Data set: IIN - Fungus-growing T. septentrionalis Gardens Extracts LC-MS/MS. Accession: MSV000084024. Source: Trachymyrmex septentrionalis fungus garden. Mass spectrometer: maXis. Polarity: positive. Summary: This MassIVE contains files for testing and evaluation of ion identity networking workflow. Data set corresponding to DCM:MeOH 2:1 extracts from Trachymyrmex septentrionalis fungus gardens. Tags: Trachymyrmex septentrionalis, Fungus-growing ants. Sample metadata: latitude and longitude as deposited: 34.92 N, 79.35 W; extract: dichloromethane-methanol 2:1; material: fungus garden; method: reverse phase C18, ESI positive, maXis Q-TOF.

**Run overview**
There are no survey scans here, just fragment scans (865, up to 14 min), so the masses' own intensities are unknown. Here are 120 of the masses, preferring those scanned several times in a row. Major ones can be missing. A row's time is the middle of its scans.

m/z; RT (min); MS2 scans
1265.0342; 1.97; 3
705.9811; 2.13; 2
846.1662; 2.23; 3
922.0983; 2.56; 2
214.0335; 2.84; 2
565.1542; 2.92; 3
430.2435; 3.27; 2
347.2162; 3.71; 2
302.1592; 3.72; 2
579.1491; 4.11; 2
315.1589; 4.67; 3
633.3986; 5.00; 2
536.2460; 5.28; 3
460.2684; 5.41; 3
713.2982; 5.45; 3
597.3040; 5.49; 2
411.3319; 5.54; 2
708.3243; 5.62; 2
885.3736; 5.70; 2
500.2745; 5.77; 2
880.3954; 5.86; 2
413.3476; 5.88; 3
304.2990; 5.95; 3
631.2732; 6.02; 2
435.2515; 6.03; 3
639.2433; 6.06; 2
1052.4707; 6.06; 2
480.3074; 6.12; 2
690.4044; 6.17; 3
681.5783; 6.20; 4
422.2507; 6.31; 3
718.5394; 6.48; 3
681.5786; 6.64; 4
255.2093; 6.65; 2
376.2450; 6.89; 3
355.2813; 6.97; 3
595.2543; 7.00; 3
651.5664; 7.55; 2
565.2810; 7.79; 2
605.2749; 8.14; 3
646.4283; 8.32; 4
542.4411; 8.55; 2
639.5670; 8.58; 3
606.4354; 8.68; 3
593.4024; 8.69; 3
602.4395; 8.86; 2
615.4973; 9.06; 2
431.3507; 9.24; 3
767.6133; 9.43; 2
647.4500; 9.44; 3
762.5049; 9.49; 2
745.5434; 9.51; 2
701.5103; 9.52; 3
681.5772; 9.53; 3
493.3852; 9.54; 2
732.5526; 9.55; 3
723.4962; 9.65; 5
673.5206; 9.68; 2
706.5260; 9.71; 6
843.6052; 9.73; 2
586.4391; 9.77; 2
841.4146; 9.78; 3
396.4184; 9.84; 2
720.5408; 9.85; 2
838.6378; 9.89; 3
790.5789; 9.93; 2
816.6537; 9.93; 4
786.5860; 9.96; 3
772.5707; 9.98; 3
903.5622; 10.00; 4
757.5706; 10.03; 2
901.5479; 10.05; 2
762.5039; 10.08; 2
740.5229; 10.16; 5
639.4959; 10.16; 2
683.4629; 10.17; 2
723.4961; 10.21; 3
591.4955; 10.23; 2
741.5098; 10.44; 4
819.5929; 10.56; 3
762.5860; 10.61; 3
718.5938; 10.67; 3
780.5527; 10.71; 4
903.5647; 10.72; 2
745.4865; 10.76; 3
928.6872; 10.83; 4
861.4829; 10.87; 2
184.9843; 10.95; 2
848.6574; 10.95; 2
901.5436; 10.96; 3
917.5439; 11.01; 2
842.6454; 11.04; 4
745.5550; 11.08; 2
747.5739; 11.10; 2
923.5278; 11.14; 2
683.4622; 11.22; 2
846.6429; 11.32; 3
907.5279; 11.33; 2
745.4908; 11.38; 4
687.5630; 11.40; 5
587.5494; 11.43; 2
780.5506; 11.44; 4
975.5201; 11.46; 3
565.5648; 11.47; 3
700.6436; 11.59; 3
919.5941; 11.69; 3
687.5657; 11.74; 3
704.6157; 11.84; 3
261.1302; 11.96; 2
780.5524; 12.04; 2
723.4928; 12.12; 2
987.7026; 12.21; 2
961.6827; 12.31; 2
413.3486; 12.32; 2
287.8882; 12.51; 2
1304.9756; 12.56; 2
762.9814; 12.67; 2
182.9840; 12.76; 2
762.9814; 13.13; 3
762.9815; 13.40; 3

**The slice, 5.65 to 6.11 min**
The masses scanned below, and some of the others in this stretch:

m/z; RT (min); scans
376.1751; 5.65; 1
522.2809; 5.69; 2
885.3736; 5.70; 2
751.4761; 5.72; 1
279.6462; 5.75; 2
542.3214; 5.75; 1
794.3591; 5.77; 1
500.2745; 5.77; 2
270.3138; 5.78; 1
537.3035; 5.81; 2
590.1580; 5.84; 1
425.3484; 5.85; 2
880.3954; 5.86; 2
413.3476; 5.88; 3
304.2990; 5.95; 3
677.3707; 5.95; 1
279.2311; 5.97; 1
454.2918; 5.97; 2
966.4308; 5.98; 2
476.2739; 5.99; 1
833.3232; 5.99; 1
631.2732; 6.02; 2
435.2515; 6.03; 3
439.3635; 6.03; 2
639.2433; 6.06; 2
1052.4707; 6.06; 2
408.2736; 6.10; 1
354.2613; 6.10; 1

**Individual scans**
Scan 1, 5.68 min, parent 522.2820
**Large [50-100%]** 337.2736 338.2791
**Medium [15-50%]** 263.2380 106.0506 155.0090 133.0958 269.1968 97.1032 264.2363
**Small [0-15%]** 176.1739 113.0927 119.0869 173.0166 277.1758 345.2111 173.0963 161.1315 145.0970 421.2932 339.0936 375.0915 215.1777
C24H45NO9P+; most likely C24H44NO9P as [M+H]+. No structure assigned. (p = 0.76). Class: Glycerophospholipids.
Annotated peaks:
- 338.2791: C17H41NO3P+ (C7H4O6 lost)
- 337.2736: C21H37O3+ (C3H8NO6P lost)
- 263.2380: C18H31O+
- 215.1777: C16H23+
- 173.0963: C12H13O+
- 161.1315: C12H17+
- 155.0090: C3H8O5P+
- 106.0506: C3H8NO3+

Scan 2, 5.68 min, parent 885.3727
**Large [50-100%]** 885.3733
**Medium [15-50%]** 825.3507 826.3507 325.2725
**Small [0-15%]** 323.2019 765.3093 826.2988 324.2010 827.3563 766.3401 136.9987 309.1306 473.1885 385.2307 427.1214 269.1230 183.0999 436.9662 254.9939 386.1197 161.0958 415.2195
Losses from the precursor: C3H9N to 826.2988, C2H4O2 to 825.3507.

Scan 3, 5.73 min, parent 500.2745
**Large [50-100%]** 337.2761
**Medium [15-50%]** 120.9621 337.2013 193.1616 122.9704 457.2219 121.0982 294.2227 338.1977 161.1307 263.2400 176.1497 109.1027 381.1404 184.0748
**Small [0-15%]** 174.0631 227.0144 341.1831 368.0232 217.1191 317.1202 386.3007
Composition C23H44NNaO7P+; not identified further. (p = 0.90). Class: Glycerophospholipids. Another ion of the same compound would help confirm this.
Annotated peaks:
- 337.2761: C21H37O3+ (C2H7NNaO4P lost)
- 294.2227: C21H28N+
- 217.1191: C12H18NaO2+

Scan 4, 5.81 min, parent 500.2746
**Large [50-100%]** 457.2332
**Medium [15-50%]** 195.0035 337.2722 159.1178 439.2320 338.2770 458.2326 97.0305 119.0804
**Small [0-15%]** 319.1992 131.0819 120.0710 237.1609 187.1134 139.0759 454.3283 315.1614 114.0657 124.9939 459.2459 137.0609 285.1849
A weak lead: LPE 18:2, C23H44NO7P, [M+Na]+. (p = 0.58).
Annotated peaks:
- 459.2459: C21H41NaO7P+ (C2H3N lost)
- 457.2332: C21H39NaO7P+ (C2H5N lost)
- 319.1992: C14H33NaO4P+ (C9H11NO3 lost)
- 159.1178: C12H15+
- 139.0759: C8H11O2+
- 137.0609: C8H9O2+

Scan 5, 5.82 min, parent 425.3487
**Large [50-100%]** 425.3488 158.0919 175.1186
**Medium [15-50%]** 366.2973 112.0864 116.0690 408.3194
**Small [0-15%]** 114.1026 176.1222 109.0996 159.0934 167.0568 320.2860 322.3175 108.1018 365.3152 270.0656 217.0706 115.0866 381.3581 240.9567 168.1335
Probably FA 17:1 amide of arginine, C23H44N4O3, as [M+H]+. (p = 0.76).
Annotated peaks:
- 425.3488: C23H45N4O3+ (precursor)
- 408.3194: C23H42N3O3+ (NH3 lost)
- 381.3581: C22H45N4O+ (CO2 lost)
- 366.2973: C22H40NO3+ (CH5N3 lost)
- 365.3152: C22H41N2O2+ (CH4N2O lost)
- 175.1186: C6H15N4O2+
- 167.0568: C6H7N4O2+
- 158.0919: C6H12N3O2+
- 115.0866: C5H11N2O+
- 114.1026: C5H12N3+
- 112.0864: C5H10N3+

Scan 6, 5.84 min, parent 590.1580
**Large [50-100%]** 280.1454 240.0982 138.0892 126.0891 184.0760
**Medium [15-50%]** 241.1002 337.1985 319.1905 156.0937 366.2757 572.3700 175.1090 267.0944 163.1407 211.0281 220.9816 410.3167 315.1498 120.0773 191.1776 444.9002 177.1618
Unassigned.

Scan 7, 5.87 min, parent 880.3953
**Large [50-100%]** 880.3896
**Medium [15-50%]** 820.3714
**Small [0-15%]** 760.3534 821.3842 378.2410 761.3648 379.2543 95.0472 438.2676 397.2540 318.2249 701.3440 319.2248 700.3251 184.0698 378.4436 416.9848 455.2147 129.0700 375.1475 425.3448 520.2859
Losses from the precursor: C2H4O2 to 820.3714. By mass alone: 129.0700 C10H9+.

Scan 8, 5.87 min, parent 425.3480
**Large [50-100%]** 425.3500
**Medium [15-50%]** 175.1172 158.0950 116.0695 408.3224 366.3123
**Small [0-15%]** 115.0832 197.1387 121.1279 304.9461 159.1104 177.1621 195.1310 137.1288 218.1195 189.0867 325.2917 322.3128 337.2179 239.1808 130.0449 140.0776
C23H45N4O3+; most likely C23H44N4O3 as [M+H]+. No structure assigned.

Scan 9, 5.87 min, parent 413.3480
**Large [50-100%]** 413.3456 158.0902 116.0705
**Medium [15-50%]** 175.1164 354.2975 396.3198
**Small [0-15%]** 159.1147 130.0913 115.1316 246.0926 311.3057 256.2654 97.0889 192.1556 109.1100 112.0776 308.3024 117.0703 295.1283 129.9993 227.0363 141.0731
Composition C22H45N4O3+; not identified further.

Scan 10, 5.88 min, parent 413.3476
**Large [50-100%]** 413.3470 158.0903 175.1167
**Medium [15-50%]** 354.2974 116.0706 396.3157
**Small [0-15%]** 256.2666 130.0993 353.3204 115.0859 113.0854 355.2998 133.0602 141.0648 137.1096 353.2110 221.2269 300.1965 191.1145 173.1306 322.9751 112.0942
Composition C22H45N4O3+; not identified further. This scan alone may not settle the call.

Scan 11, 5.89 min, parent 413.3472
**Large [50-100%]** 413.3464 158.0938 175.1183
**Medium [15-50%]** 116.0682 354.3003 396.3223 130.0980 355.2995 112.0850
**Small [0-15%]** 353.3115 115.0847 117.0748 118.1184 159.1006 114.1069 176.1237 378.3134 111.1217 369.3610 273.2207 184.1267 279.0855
[M+H]+ of C22H44N4O3. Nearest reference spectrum C16:0 N-Acyl Arginine, CCCCCCCCCCCCCCCC(=O)NC(CCCN=C(N)N)C(=O)O; the fit is partial, so an isomer is as likely. The spectrum does not place double bonds or branches.
Annotated peaks:
- 413.3464: C22H45N4O3+ (precursor)
- 396.3223: C22H42N3O3+ (NH3 lost)
- 369.3610: C21H45N4O+ (CO2 lost)
- 354.3003: C21H40NO3+ (CH5N3 lost)
- 175.1183: C6H15N4O2+
- 159.1006: C8H15O3+
- 130.0980: C5H12N3O+

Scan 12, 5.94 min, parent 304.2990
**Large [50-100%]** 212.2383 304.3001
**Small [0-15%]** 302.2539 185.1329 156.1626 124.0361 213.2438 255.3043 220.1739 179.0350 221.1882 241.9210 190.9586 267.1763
Composition C21H38N+; not identified further. (p = 0.95). Class: Benzene and substituted derivatives.
Annotated peaks:
- 304.3001: C21H38N+ (precursor)
- 212.2383: C14H30N+ (C7H8 lost)

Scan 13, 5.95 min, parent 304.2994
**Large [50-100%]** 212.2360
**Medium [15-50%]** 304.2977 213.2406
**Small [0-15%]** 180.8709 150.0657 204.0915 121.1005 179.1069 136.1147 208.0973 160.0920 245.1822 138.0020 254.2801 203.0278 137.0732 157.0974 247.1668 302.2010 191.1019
Composition C21H38N+; not identified further. (p = 0.98). Class: Benzene and substituted derivatives.
Annotated peaks:
- 304.2977: C21H38N+ (precursor)
- 212.2360: C14H30N+ (C7H8 lost)
- 121.1005: C9H13+ (C12H25N lost)

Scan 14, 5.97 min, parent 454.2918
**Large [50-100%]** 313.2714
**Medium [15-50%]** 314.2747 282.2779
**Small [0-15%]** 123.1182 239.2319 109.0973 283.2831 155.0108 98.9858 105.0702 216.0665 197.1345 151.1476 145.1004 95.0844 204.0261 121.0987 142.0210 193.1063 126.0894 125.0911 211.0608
[M+H]+ of LPE 16:0, C21H44NO7P (rule-based lipid annotation).
Annotated peaks:
- 313.2714: C19H37O3+ (C2H8NO4P lost)
- 282.2779: C18H36NO+ (C3H9O6P lost)

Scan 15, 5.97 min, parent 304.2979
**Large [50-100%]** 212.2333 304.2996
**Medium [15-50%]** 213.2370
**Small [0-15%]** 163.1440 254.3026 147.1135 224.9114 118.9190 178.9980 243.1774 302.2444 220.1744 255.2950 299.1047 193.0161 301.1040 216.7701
Composition C21H38N+; not identified further. This scan alone may not settle the call. Some main peaks are unassigned, so the spectrum may be mixed.

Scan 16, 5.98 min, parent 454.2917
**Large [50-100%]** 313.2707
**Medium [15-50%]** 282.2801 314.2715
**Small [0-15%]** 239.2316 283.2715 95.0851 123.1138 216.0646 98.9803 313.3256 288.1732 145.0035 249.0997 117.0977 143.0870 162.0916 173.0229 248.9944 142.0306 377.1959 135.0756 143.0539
Lipid: LPE 16:0 (C21H44NO7P, [M+H]+).
Annotated peaks:
- 282.2801: C18H36NO+ (C3H9O6P lost)

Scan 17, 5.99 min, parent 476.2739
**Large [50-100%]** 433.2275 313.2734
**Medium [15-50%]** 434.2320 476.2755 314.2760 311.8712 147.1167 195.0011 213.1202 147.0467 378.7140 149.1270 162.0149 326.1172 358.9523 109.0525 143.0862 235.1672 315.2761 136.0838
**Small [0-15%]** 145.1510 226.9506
Elutes with scan 14, and together they fit one molecule, C21H44NO7P, as [M+H]+ there and [M+Na]+ here. The ion is then C21H44NNaO7P+.

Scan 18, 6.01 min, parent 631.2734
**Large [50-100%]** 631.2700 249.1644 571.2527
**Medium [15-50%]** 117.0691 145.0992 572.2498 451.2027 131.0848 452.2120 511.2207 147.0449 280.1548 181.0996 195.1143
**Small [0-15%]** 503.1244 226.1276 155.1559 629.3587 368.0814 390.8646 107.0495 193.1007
Losses from the precursor: C2H4O2 to 571.2527.

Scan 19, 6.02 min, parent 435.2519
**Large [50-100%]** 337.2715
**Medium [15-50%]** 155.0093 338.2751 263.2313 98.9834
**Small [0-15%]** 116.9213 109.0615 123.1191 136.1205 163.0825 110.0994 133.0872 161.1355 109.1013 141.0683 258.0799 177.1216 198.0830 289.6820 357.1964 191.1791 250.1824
A weak lead: LPA 18:2, C21H39O7P, [M+H]+. (p = 0.62).
Annotated peaks:
- 337.2715: C21H37O3+ (H3PO4 lost)
- 191.1791: C14H23+
- 155.0093: C3H8O5P+
- 141.0683: C4H14O3P+
- 133.0872: C6H13O3+
- 109.1013: C8H13+
- 98.9834: H4O4P+

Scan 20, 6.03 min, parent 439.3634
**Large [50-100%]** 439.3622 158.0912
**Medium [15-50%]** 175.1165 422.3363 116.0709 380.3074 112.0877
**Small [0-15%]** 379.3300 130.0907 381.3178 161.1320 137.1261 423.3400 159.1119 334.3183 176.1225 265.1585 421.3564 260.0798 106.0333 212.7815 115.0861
Composition C24H47N4O3+; not identified further. (p = 0.98). Class: Carboxylic acids and derivatives.
Annotated peaks:
- 439.3622: C24H47N4O3+ (precursor)
- 422.3363: C24H44N3O3+ (NH3 lost)
- 421.3564: C24H45N4O2+ (H2O lost)
- 379.3300: C23H43N2O2+ (CH4N2O lost)
- 161.1320: C12H17+
- 159.1119: C7H15N2O2+
- 158.0912: C6H12N3O2+
- 116.0709: C5H10NO2+
- 115.0861: C5H11N2O+
- 112.0877: C5H10N3+

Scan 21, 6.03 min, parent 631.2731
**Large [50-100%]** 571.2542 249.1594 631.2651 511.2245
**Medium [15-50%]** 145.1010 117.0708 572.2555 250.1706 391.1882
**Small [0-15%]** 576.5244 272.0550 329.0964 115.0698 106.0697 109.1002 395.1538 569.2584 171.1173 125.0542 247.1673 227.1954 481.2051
Losses from the precursor: C2H4O2 to 571.2542. By mass alone: 171.1173 C13H15+, 145.1010 C11H13+, 117.0708 C9H9+.

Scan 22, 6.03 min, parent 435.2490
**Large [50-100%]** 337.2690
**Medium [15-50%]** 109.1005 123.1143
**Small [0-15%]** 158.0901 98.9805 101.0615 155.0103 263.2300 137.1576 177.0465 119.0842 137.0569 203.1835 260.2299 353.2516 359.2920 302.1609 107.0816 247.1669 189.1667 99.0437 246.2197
Ion formula probably C21H40O7P+. This scan alone may not settle the call. Some main peaks are unassigned, so the spectrum may be mixed.

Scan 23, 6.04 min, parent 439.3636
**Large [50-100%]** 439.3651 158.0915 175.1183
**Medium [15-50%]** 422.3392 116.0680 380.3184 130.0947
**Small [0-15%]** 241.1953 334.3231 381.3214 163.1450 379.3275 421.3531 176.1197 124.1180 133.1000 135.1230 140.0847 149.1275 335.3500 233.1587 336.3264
C24H47N4O3+; most likely C24H46N4O3 as [M+H]+. No structure assigned. (p = 0.93). Class: Carboxylic acids and derivatives.
Annotated peaks:
- 439.3651: C24H47N4O3+ (precursor)
- 422.3392: C24H44N3O3+ (NH3 lost)
- 421.3531: C24H45N4O2+ (H2O lost)
- 380.3184: C23H42NO3+ (CH5N3 lost)
- 336.3264: C22H42NO+ (C2H5N3O2 lost)
- 334.3231: C21H40N3+ (C3H7NO3 lost)
- 241.1953: C18H25+
- 233.1587: C9H21N4O3+
- 175.1183: C6H15N4O2+
- 163.1450: C7H19N2O2+
- 158.0915: C6H12N3O2+
- 149.1275: C6H17N2O2+
- 135.1230: C4H15N4O+
- 133.1000: C10H13+

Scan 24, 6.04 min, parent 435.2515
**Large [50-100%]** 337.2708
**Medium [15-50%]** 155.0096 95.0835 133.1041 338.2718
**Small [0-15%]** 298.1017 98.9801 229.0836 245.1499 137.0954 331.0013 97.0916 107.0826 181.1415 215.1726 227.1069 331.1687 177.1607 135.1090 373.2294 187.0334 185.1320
A weak lead: LPA 18:2, C21H39O7P, [M+H]+. (p = 0.65).
Annotated peaks:
- 337.2708: C21H37O3+ (H3PO4 lost)
- 331.1687: C16H28O5P+ (C5H12O2 lost)
- 229.0836: C7H18O6P+
- 227.1069: C15H15O2+
- 185.1320: C14H17+
- 155.0096: C3H8O5P+
- 137.0954: C9H13O+

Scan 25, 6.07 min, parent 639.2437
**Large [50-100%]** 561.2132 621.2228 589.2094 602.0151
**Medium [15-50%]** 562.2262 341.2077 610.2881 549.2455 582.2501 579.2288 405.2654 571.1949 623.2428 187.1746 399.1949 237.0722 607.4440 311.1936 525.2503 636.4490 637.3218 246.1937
Ion formula probably C35H35N4O8+. This scan alone may not settle the call.

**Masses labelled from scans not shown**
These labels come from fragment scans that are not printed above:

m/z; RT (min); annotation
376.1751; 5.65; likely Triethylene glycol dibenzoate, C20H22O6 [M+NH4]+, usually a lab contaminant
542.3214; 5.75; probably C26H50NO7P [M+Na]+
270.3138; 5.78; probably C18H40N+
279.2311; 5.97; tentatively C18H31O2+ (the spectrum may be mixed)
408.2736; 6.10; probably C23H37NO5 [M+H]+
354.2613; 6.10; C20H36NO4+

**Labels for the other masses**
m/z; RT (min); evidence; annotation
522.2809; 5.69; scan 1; probably C24H44NO9P [M+H]+
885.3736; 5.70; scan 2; no label
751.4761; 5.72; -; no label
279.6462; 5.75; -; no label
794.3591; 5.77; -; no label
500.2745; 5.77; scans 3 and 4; tentatively LPE 18:2, C23H44NO7P [M+Na]+
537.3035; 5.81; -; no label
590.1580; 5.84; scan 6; no label
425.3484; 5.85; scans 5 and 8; likely FA 17:1 amide of arginine, C23H44N4O3 [M+H]+
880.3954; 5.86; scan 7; no label
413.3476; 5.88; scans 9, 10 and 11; tentatively C16:0 N-Acyl Arginine or an isomer, C22H44N4O3 [M+H]+
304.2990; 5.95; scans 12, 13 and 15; C21H38N+
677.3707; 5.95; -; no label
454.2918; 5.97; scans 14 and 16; LPE 16:0, C21H44NO7P [M+H]+
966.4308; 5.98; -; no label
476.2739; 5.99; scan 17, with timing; probably [M+Na]+ of the molecule that gives 454.2918 (LPE 16:0)
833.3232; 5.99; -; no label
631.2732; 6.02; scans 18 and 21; no label
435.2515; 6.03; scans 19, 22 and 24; tentatively LPA 18:2, C21H39O7P [M+H]+
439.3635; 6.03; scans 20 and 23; probably C24H46N4O3 [M+H]+
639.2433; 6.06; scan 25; tentatively C35H35N4O8+
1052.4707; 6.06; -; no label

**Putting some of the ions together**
- At 5.97 min, 2 masses probably come from one molecule, LPE 16:0 (C21H44NO7P): 454.2918 [M+H]+ and 476.2739 [M+Na]+.